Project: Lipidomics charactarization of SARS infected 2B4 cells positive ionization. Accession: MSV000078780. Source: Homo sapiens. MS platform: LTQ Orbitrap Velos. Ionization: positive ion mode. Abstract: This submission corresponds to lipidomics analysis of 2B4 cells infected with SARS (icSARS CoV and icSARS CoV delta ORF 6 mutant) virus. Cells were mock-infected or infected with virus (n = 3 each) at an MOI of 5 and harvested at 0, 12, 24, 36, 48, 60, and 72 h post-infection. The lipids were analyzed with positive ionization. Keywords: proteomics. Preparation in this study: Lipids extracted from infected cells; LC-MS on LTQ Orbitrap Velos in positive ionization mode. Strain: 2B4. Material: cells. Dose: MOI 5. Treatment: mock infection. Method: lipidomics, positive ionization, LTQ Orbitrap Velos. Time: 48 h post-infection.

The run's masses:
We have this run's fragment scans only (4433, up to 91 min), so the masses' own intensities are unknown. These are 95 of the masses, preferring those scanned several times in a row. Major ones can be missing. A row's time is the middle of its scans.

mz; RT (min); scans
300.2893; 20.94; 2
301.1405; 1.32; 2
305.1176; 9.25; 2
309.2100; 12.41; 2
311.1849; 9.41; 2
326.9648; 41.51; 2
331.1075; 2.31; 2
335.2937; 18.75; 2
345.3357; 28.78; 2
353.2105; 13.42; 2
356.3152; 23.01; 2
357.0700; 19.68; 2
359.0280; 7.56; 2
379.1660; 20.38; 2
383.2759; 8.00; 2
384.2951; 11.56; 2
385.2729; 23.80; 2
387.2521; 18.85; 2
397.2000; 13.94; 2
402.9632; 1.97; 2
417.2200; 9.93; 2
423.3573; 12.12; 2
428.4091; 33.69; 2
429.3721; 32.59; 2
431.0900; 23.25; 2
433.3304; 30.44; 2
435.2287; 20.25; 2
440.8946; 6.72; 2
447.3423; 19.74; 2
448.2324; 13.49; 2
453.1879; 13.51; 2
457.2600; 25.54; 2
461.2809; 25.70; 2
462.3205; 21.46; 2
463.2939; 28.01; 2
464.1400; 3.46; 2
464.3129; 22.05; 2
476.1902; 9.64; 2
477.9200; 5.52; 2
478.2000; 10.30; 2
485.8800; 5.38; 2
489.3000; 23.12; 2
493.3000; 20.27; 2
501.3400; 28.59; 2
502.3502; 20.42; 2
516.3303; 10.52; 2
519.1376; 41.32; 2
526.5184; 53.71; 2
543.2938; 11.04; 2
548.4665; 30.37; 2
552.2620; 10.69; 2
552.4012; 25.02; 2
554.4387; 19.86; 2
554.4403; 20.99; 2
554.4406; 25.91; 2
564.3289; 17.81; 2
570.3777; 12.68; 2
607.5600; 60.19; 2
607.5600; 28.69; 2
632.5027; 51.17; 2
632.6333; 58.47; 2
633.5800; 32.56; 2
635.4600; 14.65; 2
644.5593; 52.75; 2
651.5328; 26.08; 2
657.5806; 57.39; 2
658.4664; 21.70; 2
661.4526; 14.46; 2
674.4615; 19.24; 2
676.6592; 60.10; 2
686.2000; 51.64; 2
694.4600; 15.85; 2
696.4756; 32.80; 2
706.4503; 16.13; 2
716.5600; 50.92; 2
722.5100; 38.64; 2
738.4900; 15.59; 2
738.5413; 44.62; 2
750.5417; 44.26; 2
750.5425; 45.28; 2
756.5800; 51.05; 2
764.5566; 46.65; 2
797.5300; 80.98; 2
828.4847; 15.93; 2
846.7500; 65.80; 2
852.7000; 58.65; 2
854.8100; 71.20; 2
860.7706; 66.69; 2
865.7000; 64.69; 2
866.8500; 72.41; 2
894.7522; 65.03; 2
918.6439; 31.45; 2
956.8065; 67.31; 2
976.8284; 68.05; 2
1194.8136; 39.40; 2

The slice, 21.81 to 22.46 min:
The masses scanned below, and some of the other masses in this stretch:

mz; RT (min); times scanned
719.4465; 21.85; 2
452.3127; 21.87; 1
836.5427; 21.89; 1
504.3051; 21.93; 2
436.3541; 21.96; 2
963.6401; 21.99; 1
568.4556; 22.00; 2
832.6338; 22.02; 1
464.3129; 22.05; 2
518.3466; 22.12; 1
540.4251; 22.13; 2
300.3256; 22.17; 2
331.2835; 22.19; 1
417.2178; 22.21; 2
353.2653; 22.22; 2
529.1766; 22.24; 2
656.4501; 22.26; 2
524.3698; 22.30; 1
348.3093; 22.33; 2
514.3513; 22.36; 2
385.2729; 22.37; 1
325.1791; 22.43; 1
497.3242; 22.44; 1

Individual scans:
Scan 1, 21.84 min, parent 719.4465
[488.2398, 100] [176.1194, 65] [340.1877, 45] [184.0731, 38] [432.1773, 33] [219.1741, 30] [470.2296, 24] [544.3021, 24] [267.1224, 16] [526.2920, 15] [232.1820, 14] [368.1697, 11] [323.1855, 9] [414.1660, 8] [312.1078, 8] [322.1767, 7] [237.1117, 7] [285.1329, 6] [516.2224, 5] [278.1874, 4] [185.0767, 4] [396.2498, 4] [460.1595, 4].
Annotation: Formula candidates: C39H63N2O10+ 0.18. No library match.

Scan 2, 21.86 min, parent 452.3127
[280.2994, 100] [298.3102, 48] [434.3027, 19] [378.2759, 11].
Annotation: A weak lead: LPE O-17:1, C22H46NO6P, [M+H]+. A better scan would help confirm this. Estimated probability 0.58.
Peak formulas, by exact mass: 434.3027: C22H45NO5P+ (loss of H2O) | 378.2759: C19H41NO4P+ (loss of C3H6O2) | 298.3102: C19H40NO+ | 280.2994: C19H38N+

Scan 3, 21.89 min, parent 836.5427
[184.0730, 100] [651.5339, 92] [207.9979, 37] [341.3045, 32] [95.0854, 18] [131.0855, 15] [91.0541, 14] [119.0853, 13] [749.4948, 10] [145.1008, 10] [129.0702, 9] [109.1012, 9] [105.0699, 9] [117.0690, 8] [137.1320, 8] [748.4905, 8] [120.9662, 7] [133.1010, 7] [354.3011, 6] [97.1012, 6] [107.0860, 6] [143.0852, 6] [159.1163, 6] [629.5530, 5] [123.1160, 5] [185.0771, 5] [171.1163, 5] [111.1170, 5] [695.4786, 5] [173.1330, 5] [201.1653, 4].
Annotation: [M+H]+ of PS 40:6, C46H78NO10P (rule-based lipid annotation). Only the total of carbons and double bonds is known.
Peak formulas, by exact mass: 748.4905: C42H71NO8P+ (loss of C4H8O2) | 695.4786: C43H68O5P+ | 354.3011: C21H40NO3+ | 341.3045: C21H41O3+ | 173.1330: C13H17+ | 171.1163: C13H15+ | 159.1163: C12H15+ | 145.1008: C11H13+ | 143.0852: C11H11+ | 137.1320: C10H17+ | 133.1010: C10H13+ | 131.0855: C10H11+ | 129.0702: C10H9+ | 123.1160: C9H15+ | 119.0853: C9H11+ | 117.0690: C9H9+ | 111.1170: C8H15+ | 109.1012: C8H13+ | 107.0860: C8H11+ | 105.0699: C8H9+ | 97.1012: C7H13+ | 95.0854: C7H11+ | 91.0541: C7H7+

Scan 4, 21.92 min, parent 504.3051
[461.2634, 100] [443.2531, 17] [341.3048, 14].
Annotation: C23H48NO7P, seen as [M+Na]+: LPE 18:0.
Peak formulas, by exact mass: 461.2634: C21H43NaO7P+ (loss of C2H5N) | 443.2531: C21H41NaO6P+ (loss of C2H7NO) | 341.3048: C21H41O3+

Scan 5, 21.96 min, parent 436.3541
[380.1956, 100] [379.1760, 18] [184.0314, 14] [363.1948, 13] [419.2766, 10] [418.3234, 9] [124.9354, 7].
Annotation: Composition C23H51NO4P+; not identified further. A better scan would help confirm this. Much of the strong signal is not assigned to this ion.

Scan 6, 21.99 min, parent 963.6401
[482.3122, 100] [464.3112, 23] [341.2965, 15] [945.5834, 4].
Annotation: Appears at about the same time as scan 4, and together they fit one molecule, C23H48NO7P, as [M+Na]+ there and [2M+H]+ here. That would make the ion C46H97N2O14P2+.
Peak formulas, by exact mass: 482.3122: C26H44NO7+ | 464.3112: C27H44O6+•

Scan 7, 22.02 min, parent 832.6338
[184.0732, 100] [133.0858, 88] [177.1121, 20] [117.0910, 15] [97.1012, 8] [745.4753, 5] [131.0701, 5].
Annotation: Low-mass fragments fit 133.0858 C6H13O3+, 131.0701 C6H11O3+, 117.0910 C6H13O2+, 97.1012 C7H13+. No formula scored well. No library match.

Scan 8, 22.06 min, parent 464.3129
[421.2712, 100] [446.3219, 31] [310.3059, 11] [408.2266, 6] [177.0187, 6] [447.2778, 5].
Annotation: Composition C23H47NO6P+; not identified further. A better scan would help confirm this. Estimated probability 0.97.
Peak formulas, by exact mass: 421.2712: C21H42O6P+ (loss of C2H5N)

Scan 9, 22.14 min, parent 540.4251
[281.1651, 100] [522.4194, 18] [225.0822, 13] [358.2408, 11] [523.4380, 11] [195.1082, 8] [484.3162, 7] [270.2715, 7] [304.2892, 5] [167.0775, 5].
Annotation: Ion formula probably C31H58NO6+. A better scan would help confirm this. Much of the strong signal is not assigned to this ion.

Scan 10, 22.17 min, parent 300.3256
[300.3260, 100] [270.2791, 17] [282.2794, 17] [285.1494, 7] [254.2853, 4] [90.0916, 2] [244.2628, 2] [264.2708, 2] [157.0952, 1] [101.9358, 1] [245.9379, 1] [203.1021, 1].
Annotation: Composition C19H42NO+; not identified further. A better scan would help confirm this.

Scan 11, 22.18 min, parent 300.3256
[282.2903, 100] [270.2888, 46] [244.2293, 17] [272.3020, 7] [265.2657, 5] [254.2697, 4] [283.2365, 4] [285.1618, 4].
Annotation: Ion formula probably C19H42NO+.

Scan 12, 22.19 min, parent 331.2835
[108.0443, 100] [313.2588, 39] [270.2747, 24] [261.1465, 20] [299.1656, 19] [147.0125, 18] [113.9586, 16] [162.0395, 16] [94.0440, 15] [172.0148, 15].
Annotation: Ion formula probably C19H39O4+. A better scan would help confirm this.

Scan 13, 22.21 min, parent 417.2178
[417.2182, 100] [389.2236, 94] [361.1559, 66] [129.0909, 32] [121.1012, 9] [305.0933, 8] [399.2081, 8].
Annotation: Precursor loses CO to 389.2236, C4H8 to 361.1559. Formula candidates: C23H30FN2O4+ 0.61; C24H34O4P+ 0.36. The first would be C23H29FN2O4 as [M+H]+. Under C23H30FN2O4+: fragment formulas: 399.2081 C23H28FN2O3+, 389.2236 C22H30FN2O3+, 361.1559 C19H22FN2O4+, 305.0933 C15H14FN2O4+, 129.0909 C7H13O2+, 121.1012 C9H13+. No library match.

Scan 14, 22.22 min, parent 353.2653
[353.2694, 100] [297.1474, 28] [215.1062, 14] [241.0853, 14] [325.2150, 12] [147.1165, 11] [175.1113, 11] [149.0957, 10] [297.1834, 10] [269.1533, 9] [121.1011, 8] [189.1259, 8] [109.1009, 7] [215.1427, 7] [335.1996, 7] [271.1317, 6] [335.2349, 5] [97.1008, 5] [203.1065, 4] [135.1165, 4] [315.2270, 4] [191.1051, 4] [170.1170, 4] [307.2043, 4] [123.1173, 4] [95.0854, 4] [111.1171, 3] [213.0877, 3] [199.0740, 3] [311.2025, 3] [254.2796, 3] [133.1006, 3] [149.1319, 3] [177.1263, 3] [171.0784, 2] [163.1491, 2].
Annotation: Low-mass fragments fit 149.1319 C11H17+, 149.0957 C10H13O+, 147.1165 C11H15+, 135.1165 C10H15+, 133.1006 C10H13+, 123.1173 C9H15+, 121.1011 C9H13+, 111.1171 C8H15+, 109.1009 C8H13+, 97.1008 C7H13+, 95.0854 C7H11+. No formula scored well. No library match.

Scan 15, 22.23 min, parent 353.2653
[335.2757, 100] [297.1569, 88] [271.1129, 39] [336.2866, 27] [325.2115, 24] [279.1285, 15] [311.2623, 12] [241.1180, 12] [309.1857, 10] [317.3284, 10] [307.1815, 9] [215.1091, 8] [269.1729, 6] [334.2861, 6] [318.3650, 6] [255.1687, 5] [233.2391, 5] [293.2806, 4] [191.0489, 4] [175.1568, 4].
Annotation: Composition C19H38NaO4+; not identified further. This ion alone may not settle the call. Much of the strong signal is not assigned to this ion.

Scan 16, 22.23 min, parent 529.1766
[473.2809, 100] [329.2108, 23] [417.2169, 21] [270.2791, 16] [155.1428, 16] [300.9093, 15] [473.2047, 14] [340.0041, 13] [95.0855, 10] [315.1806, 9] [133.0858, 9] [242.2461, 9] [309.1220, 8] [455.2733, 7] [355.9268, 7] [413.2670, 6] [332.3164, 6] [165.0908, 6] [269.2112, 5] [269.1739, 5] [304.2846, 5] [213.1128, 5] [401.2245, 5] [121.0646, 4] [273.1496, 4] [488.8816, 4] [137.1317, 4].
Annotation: Low-mass fragments fit 155.1428 C10H19O+, 133.0858 C6H13O3+, 95.0855 C7H11+. No formula scored well. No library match.

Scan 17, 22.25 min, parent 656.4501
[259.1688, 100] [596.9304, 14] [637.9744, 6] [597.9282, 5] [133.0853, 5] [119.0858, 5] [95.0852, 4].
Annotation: Formula candidates: C39H62NO7+ 0.40. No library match.

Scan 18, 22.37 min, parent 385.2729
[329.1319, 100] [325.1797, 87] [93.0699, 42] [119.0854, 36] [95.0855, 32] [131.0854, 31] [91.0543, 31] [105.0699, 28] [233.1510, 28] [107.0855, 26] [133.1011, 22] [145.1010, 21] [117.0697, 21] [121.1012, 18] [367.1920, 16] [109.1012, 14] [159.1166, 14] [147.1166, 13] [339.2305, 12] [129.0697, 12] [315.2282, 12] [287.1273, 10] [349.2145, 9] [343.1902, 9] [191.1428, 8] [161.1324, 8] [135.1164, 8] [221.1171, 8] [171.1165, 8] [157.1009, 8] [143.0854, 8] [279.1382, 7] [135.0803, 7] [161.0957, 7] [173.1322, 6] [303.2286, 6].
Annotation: Ion formula probably C25H37O3+. Estimated probability 0.67.
Peak formulas, by exact mass: 339.2305: C23H31O2+ (loss of C2H6O) | 221.1171: C13H17O3+ | 191.1428: C13H19O+ | 173.1322: C13H17+ | 171.1165: C13H15+ | 161.1324: C12H17+ | 161.0957: C11H13O+ | 159.1166: C12H15+ | 157.1009: C12H13+ | 147.1166: C11H15+ | 145.1010: C11H13+ | 143.0854: C11H11+ | 135.1164: C10H15+ | 135.0803: C9H11O+ | 133.1011: C10H13+ | 131.0854: C10H11+ | 129.0697: C10H9+ | 121.1012: C9H13+ | 119.0854: C9H11+ | 117.0697: C9H9+ | 109.1012: C8H13+ | 107.0855: C8H11+ | 105.0699: C8H9+ | 95.0855: C7H11+ | 93.0699: C7H9+ | 91.0543: C7H7+

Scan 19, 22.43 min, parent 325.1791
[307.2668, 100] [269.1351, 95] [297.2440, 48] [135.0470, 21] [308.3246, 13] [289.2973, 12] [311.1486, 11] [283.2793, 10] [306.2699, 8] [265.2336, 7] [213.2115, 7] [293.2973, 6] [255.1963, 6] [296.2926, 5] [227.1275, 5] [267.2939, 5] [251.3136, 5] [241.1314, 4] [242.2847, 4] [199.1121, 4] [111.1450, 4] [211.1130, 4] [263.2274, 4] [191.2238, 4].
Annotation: Ion formula probably C21H25O3+. A better scan would help confirm this. Much of the strong signal is not assigned to this ion.

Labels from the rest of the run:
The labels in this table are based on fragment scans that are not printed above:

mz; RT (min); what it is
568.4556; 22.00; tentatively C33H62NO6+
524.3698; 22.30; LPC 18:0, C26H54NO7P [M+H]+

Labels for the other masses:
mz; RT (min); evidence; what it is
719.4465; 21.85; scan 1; unassigned
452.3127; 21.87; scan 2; tentatively LPE O-17:1, C22H46NO6P [M+H]+
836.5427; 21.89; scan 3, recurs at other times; PS 40:6, C46H78NO10P [M+H]+ (perhaps background, or a peak's tail)
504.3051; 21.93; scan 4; putatively LPE 18:0, C23H48NO7P [M+Na]+
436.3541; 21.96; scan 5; probably C23H51NO4P+ (the spectrum may be mixed)
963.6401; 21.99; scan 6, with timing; probably [2M+H]+ of the molecule that gives 504.3051 (putatively LPE 18:0)
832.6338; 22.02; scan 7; unassigned
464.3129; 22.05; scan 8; probably C23H47NO6P+
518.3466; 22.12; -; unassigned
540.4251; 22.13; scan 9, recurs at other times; tentatively C31H58NO6+ (the spectrum may be mixed) (perhaps background, or a peak's tail)
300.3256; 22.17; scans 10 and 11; probably C19H42NO+
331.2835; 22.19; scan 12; tentatively C19H39O4+
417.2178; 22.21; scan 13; unassigned
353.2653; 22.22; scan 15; probably C19H38NaO4+ (the spectrum may be mixed)
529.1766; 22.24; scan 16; unassigned
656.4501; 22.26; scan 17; unassigned
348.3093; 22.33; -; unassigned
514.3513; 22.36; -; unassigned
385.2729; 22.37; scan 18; tentatively C25H37O3+
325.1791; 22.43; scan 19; tentatively C21H25O3+ (the spectrum may be mixed)
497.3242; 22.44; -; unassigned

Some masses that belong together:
- At 21.93 min, 2 masses probably come from one molecule, putatively LPE 18:0 (C23H48NO7P): 504.3051 [M+Na]+ and 963.6401 [2M+H]+.